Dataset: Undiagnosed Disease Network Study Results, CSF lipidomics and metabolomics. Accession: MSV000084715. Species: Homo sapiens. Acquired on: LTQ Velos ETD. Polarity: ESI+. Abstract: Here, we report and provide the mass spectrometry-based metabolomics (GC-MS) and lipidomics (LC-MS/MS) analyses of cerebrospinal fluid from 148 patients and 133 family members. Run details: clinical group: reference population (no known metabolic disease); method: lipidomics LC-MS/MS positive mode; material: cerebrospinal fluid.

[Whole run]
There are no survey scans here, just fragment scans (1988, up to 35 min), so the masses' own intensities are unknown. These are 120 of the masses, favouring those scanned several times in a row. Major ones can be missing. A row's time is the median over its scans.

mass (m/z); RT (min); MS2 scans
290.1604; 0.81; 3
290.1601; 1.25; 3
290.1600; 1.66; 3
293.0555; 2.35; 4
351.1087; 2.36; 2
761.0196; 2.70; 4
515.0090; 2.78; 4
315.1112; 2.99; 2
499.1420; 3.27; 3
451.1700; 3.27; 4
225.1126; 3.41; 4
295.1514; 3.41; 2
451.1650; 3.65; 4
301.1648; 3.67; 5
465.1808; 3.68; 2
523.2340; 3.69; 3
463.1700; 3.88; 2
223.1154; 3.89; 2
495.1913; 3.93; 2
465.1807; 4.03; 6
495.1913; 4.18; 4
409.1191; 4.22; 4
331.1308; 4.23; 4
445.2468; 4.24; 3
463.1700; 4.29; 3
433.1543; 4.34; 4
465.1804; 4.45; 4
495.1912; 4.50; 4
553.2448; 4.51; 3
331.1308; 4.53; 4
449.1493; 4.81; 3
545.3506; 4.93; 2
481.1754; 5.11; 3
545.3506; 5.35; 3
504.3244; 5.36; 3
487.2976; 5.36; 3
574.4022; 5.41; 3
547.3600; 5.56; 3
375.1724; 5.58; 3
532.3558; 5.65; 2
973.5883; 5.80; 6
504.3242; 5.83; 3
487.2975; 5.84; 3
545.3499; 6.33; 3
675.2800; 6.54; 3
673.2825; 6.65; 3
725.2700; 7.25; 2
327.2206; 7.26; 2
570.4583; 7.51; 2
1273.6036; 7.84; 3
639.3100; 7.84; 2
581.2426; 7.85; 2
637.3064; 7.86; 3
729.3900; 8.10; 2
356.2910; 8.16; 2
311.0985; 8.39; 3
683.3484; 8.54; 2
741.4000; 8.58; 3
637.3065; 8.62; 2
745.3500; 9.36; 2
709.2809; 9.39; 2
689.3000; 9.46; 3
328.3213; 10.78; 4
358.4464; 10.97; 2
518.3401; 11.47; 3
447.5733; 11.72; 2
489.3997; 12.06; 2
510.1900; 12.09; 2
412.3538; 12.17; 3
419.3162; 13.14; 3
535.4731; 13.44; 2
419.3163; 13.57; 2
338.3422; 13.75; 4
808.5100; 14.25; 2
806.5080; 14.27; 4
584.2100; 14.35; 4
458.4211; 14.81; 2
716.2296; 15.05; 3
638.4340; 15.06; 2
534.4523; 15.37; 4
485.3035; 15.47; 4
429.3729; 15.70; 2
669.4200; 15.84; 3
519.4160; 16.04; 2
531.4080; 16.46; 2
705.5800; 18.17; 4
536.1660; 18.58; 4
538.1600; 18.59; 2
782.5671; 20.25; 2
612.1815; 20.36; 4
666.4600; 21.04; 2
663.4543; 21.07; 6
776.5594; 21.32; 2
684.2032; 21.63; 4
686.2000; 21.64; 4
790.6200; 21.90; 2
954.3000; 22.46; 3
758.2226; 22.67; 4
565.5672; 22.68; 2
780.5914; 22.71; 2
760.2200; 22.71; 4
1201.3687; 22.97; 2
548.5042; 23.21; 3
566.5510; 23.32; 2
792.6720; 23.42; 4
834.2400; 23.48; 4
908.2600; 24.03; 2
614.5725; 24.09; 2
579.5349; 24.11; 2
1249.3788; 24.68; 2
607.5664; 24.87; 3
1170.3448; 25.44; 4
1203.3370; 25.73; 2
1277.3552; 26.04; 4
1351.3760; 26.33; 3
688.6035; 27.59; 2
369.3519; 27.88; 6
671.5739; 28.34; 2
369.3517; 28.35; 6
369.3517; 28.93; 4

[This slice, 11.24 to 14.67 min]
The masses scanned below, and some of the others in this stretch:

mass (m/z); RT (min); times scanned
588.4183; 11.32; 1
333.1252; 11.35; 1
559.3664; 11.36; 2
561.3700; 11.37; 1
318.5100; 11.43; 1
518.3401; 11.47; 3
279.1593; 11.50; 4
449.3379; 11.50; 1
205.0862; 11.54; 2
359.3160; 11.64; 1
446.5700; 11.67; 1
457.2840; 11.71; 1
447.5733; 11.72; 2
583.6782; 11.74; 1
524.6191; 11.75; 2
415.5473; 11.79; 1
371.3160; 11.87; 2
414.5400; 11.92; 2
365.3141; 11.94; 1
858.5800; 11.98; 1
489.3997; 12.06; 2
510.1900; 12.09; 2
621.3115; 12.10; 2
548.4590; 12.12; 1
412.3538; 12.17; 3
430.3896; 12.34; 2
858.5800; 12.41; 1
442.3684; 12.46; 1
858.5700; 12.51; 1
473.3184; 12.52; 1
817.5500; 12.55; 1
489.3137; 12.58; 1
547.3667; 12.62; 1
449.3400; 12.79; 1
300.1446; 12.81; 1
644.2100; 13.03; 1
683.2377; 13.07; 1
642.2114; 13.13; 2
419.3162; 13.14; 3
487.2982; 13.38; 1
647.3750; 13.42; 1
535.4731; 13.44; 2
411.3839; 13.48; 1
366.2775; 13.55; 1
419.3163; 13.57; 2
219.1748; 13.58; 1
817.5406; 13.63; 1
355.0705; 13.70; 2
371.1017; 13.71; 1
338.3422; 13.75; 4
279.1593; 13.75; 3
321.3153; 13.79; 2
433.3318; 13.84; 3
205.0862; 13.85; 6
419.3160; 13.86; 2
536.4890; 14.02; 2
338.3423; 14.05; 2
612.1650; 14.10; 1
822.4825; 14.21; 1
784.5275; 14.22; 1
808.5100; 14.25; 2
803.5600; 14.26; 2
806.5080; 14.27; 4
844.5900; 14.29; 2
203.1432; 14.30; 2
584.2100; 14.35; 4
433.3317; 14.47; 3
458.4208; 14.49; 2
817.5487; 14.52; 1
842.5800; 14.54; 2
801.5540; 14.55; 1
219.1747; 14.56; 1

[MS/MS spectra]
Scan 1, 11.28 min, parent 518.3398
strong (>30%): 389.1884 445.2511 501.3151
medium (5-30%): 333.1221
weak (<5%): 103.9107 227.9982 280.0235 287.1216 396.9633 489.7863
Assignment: Tentative composition C30H49NO4P+. Another ion of the same compound would help confirm this. Confidence 0.72.
Peaks:
- m/z 389.1884 C22H30O4P+ (C8H19N lost)
- m/z 445.2511 C26H38O4P+ (C4H11N lost)
- m/z 501.3151 C30H46O4P+ (NH3 lost)

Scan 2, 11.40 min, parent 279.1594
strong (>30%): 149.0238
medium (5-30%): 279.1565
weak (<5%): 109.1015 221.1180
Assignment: [M+H]+ of C16H22O4; a weak lead is Dibutyl phthalate, CCCCOC(=O)c1ccccc1C(=O)OCCCC or something close to it. Confidence 0.52.
Peaks:
- m/z 149.0238 C8H5O3+ (C8H18O lost)
- m/z 279.1565 C16H23O4+ (precursor)

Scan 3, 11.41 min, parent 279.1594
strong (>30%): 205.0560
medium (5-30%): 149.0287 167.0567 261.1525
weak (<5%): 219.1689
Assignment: Likely formula C16H22O4 ([M+H]+, ion C16H23O4+). Much of the strong signal is not assigned to this ion.

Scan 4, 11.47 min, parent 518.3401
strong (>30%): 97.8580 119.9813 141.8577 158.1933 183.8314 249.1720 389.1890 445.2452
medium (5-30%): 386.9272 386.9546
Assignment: Tentative composition C30H49NO4P+. Another ion of the same compound would help confirm this.

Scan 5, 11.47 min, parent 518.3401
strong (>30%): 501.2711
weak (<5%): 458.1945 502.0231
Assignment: Tentative composition C30H49NO4P+. Another ion of the same compound would help confirm this. Much of the strong signal is not assigned to this ion.

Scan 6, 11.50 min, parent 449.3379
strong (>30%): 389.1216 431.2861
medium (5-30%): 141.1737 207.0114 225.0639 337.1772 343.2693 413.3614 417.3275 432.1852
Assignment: Tentative composition C26H45N2O4+. A better scan would help confirm this. Much of the strong signal is not assigned to this ion.

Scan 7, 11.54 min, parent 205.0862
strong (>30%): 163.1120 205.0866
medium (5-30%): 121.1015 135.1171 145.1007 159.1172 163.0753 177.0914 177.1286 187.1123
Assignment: Tentative composition C12H13O3+. A better scan would help confirm this.

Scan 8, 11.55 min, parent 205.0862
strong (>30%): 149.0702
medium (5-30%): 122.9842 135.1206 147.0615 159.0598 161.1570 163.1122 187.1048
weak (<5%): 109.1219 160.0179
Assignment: Tentative composition C12H13O3+. A better scan would help confirm this. Much of the strong signal is not assigned to this ion.

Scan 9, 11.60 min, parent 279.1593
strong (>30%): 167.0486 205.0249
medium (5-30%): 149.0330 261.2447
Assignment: Composition C16H23O4+; not identified further. A better scan would help confirm this. Much of the strong signal is not assigned to this ion.

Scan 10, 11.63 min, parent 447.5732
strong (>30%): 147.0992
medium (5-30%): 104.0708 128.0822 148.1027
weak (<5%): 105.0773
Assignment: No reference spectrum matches. Formula: undetermined. By mass alone: 128.0822 C5H10N3O+, 104.0708 C4H10NO2+.

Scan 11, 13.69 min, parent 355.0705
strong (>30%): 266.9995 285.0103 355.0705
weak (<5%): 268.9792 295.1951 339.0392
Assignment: Reads as siloxane background ion. Confidence 0.95.

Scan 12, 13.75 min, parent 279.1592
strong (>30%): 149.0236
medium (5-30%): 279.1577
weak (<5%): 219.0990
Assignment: Likely formula C16H22O4 ([M+H]+, ion C16H23O4+). Confidence 0.85. Class: Benzene and substituted derivatives.
Candidates for C16H22O4 [M+H]+, with the chance of each:
- 0.34 Dibutyl phthalate, CCCCOC(=O)c1ccccc1C(=O)OCCCC
- 0.06 Octyl hydrogen phthalate, CCCCCCCCOC(=O)c1ccccc1C(=O)O
- 0.05 Diisobutyl phthalate, CC(C)COC(=O)c1ccccc1C(=O)OCC(C)C
- 0.55 something else
Peaks:
- m/z 149.0236 C8H5O3+ (C8H18O lost)
- m/z 279.1577 C16H23O4+ (precursor)

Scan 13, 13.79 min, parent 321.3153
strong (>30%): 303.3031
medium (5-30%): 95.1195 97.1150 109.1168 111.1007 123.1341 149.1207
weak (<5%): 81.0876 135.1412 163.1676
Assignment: Composition C22H41O+; not identified further. A better scan would help confirm this.

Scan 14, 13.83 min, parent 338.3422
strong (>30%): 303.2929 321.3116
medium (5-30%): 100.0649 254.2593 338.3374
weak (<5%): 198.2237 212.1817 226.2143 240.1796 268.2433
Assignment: Tentative composition C22H44NO+.

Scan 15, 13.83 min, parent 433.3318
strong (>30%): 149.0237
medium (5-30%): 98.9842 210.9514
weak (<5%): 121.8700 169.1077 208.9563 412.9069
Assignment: Tentative composition C27H45O4+. Confidence 0.58.
Candidates for C27H44O4 [M+H]+, with the chance of each:
- 0.16 2-O-decyl 1-O-nonyl benzene-1,2-dicarboxylate, CCCCCCCCCCOC(=O)c1ccccc1C(=O)OCCCCCCCCC
- 0.84 something else
Peaks:
- m/z 149.0237 C8H5O3+

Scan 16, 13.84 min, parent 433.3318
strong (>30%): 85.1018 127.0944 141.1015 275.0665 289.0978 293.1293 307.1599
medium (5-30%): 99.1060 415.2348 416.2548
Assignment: Tentative composition C27H45O4+. Much of the strong signal is not assigned to this ion.

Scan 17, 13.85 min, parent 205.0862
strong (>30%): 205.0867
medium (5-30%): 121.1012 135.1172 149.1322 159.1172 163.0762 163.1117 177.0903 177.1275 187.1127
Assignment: Composition C12H13O3+; not identified further. A better scan would help confirm this.

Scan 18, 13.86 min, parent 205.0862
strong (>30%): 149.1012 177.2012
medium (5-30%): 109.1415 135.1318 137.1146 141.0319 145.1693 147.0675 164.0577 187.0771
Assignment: Composition C12H13O3+; not identified further. A better scan would help confirm this. Much of the strong signal is not assigned to this ion.

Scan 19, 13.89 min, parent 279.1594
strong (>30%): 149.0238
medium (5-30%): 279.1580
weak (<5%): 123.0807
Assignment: [M+H]+ of C16H22O4; a weak lead is Dibutyl phthalate, CCCCOC(=O)c1ccccc1C(=O)OCCCC or something close to it. Confidence 0.52. Class: Benzene and substituted derivatives.
Peaks:
- m/z 149.0238 C8H5O3+ (C8H18O lost)
- m/z 279.1580 C16H23O4+ (precursor)

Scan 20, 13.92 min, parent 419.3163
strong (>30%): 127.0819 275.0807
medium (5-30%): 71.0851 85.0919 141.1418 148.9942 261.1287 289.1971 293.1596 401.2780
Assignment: Tentative composition C26H43O4+. A better scan would help confirm this. Much of the strong signal is not assigned to this ion.

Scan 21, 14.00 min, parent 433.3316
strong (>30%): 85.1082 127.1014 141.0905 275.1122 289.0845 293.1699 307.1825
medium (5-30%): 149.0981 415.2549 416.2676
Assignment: Tentative composition C27H45O4+. A better scan would help confirm this. Much of the strong signal is not assigned to this ion.

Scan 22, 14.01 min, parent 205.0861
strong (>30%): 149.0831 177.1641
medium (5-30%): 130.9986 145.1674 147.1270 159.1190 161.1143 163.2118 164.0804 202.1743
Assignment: Tentative composition C12H13O3+. A better scan would help confirm this. Much of the strong signal is not assigned to this ion.

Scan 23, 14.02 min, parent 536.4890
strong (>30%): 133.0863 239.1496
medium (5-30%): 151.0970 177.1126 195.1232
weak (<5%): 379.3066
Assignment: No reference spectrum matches. Formula: undetermined. By mass alone: 151.0970 C6H15O4+, 133.0863 C6H13O3+.

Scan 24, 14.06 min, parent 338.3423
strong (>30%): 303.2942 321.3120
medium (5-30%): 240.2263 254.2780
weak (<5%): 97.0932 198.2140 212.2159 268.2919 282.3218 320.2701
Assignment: Composition C22H44NO+; not identified further. A better scan would help confirm this.

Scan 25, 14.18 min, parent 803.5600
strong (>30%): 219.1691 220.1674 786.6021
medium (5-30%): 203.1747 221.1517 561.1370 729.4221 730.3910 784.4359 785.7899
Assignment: Tentative composition C48H73N4O6+. What was isolated is the M+2 isotope of that ion.

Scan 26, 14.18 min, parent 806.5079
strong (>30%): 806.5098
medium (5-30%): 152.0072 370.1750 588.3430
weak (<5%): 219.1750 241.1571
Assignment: [M+Na]+ of C48H69N3O6; a weak lead is CC(C)Cc1cc(Cn2c(=O)n(Cc3cc(CC(C)C)c(O)c(C(C)(C)C)c3)c(=O)n(Cc3cc(CC(C)C)c(O)c(C(C)(C)C)c3)c2=O)cc(C(C)(C)C)c1O or something close to it. Confidence 0.51. Class: Benzene and substituted derivatives.
Peaks:
- m/z 152.0072 C3H3N3NaO3+
- m/z 219.1750 C15H23O+
- m/z 241.1571 C15H22NaO+
- m/z 370.1750 C18H25N3NaO4+
- m/z 806.5098 C48H69N3NaO6+ (precursor)

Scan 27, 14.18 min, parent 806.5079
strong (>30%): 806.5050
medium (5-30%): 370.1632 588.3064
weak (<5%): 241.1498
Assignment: Likely formula C48H69N3O6 ([M+Na]+, ion C48H69N3NaO6+). Confidence 0.75. Class: Benzene and substituted derivatives. A better scan would help confirm this.
Peaks:
- m/z 370.1632 C19H25NNaO5+
- m/z 806.5050 C48H69N3NaO6+ (precursor)

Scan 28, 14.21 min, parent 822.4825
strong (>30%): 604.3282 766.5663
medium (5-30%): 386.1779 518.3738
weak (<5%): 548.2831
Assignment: Comes out with scan 26, and together they fit one molecule, C48H69N3O6, as [M+Na]+ there and [M+K]+ here. Without that clue: [M+K]+ of C48H69N3O6; best candidate, uncertain: Irganox 3114, CC(C)(C)c1cc(Cn2c(=O)n(Cc3cc(C(C)(C)C)c(O)c(C(C)(C)C)c3)c(=O)n(Cc3cc(C(C)(C)C)c(O)c(C(C)(C)C)c3)c2=O)cc(C(C)(C)C)c1O. Another ion of the same compound would help confirm this. Confidence 0.53.
Peaks:
- m/z 604.3282 C34H49KN2O5+•

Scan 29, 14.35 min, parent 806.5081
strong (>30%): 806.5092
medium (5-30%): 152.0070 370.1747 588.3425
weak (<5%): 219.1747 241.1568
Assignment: [M+Na]+ of C48H69N3O6; a weak lead is CC(C)Cc1cc(Cn2c(=O)n(Cc3cc(CC(C)C)c(O)c(C(C)(C)C)c3)c(=O)n(Cc3cc(CC(C)C)c(O)c(C(C)(C)C)c3)c2=O)cc(C(C)(C)C)c1O or something close to it. Confidence 0.51. Class: Benzene and substituted derivatives.
Peaks:
- m/z 152.0070 C3H3N3NaO3+
- m/z 219.1747 C15H23O+
- m/z 241.1568 C15H22NaO+
- m/z 370.1747 C18H25N3NaO4+
- m/z 806.5092 C48H69N3NaO6+ (precursor)

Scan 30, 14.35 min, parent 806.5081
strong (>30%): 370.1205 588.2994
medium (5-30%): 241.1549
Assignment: Tentative composition C48H69N3NaO6+. A better scan would help confirm this.

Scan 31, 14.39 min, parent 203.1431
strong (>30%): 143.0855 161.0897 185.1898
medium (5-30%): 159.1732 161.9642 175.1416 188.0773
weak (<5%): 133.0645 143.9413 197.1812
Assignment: Tentative composition C14H19O+. Confidence 0.63.
Peaks:
- m/z 133.0645 C9H9O+ (C5H10 lost)
- m/z 143.0855 C11H11+ (C3H8O lost)

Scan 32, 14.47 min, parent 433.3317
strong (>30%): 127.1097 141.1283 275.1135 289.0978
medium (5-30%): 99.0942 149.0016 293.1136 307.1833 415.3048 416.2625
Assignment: Tentative composition C27H45O4+. A better scan would help confirm this. Much of the strong signal is not assigned to this ion.

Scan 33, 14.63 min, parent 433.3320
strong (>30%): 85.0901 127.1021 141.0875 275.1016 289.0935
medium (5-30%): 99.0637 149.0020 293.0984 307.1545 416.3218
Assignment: Tentative composition C27H45O4+. A better scan would help confirm this. Much of the strong signal is not assigned to this ion.

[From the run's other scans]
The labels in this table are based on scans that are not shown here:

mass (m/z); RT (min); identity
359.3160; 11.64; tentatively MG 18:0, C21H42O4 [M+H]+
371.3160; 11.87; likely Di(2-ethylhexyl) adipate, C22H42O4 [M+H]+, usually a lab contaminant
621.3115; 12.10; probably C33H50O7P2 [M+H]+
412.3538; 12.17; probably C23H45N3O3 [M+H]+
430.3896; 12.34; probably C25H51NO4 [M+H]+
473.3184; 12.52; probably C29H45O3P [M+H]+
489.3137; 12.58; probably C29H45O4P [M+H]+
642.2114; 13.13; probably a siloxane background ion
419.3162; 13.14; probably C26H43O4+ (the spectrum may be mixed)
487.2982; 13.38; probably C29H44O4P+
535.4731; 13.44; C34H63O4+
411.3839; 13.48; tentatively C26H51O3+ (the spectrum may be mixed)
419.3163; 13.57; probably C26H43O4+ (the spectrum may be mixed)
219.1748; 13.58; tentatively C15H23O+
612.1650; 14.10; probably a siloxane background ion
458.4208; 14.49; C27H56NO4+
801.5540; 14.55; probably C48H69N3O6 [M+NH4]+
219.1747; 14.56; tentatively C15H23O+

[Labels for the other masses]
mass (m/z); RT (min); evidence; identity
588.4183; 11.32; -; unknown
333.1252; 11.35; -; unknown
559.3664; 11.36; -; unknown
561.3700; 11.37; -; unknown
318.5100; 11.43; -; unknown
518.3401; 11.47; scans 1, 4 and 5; tentatively C30H49NO4P+
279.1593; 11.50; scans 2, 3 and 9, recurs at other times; tentatively Dibutyl phthalate or an isomer, C16H22O4 [M+H]+, usually a lab contaminant (perhaps background, or a peak's tail)
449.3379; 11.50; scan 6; tentatively C26H45N2O4+ (the spectrum may be mixed)
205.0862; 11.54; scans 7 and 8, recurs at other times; tentatively C12H13O3+ (perhaps background, or a peak's tail)
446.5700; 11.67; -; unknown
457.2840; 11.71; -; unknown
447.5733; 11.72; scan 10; unknown
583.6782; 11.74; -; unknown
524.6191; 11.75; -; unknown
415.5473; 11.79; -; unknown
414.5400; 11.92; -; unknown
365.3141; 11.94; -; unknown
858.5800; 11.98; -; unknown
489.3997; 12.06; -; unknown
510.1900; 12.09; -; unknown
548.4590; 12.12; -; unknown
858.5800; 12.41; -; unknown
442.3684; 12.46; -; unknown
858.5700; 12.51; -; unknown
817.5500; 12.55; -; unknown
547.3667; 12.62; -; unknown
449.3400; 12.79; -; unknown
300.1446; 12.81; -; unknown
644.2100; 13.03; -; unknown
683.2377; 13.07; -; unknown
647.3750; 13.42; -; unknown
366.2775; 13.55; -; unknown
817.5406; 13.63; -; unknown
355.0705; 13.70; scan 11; probably a siloxane background ion
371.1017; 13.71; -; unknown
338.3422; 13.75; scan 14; tentatively C22H44NO+
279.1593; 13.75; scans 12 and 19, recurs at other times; tentatively Dibutyl phthalate or an isomer, C16H22O4 [M+H]+, usually a lab contaminant (perhaps background, or a peak's tail)
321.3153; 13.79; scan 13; probably C22H41O+
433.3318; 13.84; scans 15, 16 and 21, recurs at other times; tentatively C27H45O4+ (perhaps background, or a peak's tail)
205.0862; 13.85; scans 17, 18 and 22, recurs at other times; probably C12H13O3+ (perhaps background, or a peak's tail)
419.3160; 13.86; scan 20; tentatively C26H43O4+ (the spectrum may be mixed)
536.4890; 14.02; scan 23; unknown
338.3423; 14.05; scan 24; probably C22H44NO+
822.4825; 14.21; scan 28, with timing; tentatively Irganox 3114, C48H69N3O6 [M+K]+, usually a lab contaminant, though it may just be [M+K]+ of the molecule that gives 806.5080 (C48H69N3O6), usually a lab contaminant
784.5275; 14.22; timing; probably [M+H]+ of the molecule that gives 806.5080 (C48H69N3O6), usually a lab contaminant
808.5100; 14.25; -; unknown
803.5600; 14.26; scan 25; perhaps an isotope peak of C48H73N4O6+
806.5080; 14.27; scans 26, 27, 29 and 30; tentatively CC(C)Cc1cc(Cn2c(=O)n(Cc3cc(CC(C)C)c(O)c(C(C)(C)C)c3)c(=O)n(Cc3cc(CC(C)C)c(O)c(C(C)(C)C)c3)c2=O)cc(C(C)(C)C)c1O or an isomer, C48H69N3O6 [M+Na]+, usually a lab contaminant
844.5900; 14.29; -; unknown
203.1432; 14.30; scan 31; tentatively C14H19O+
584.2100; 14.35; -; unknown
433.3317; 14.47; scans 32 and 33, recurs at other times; tentatively C27H45O4+ (the spectrum may be mixed) (perhaps background, or a peak's tail)
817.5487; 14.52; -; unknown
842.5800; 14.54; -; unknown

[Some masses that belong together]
- At 14.27 min, 2 masses probably come from one molecule, tentatively CC(C)Cc1cc(Cn2c(=O)n(Cc3cc(CC(C)C)c(O)c(C(C)(C)C)c3)c(=O)n(Cc3cc(CC(C)C)c(O)c(C(C)(C)C)c3)c2=O)cc(C(C)(C)C)c1O or an isomer (C48H69N3O6), usually a lab contaminant: 806.5080 [M+Na]+ and 784.5275 [M+H]+.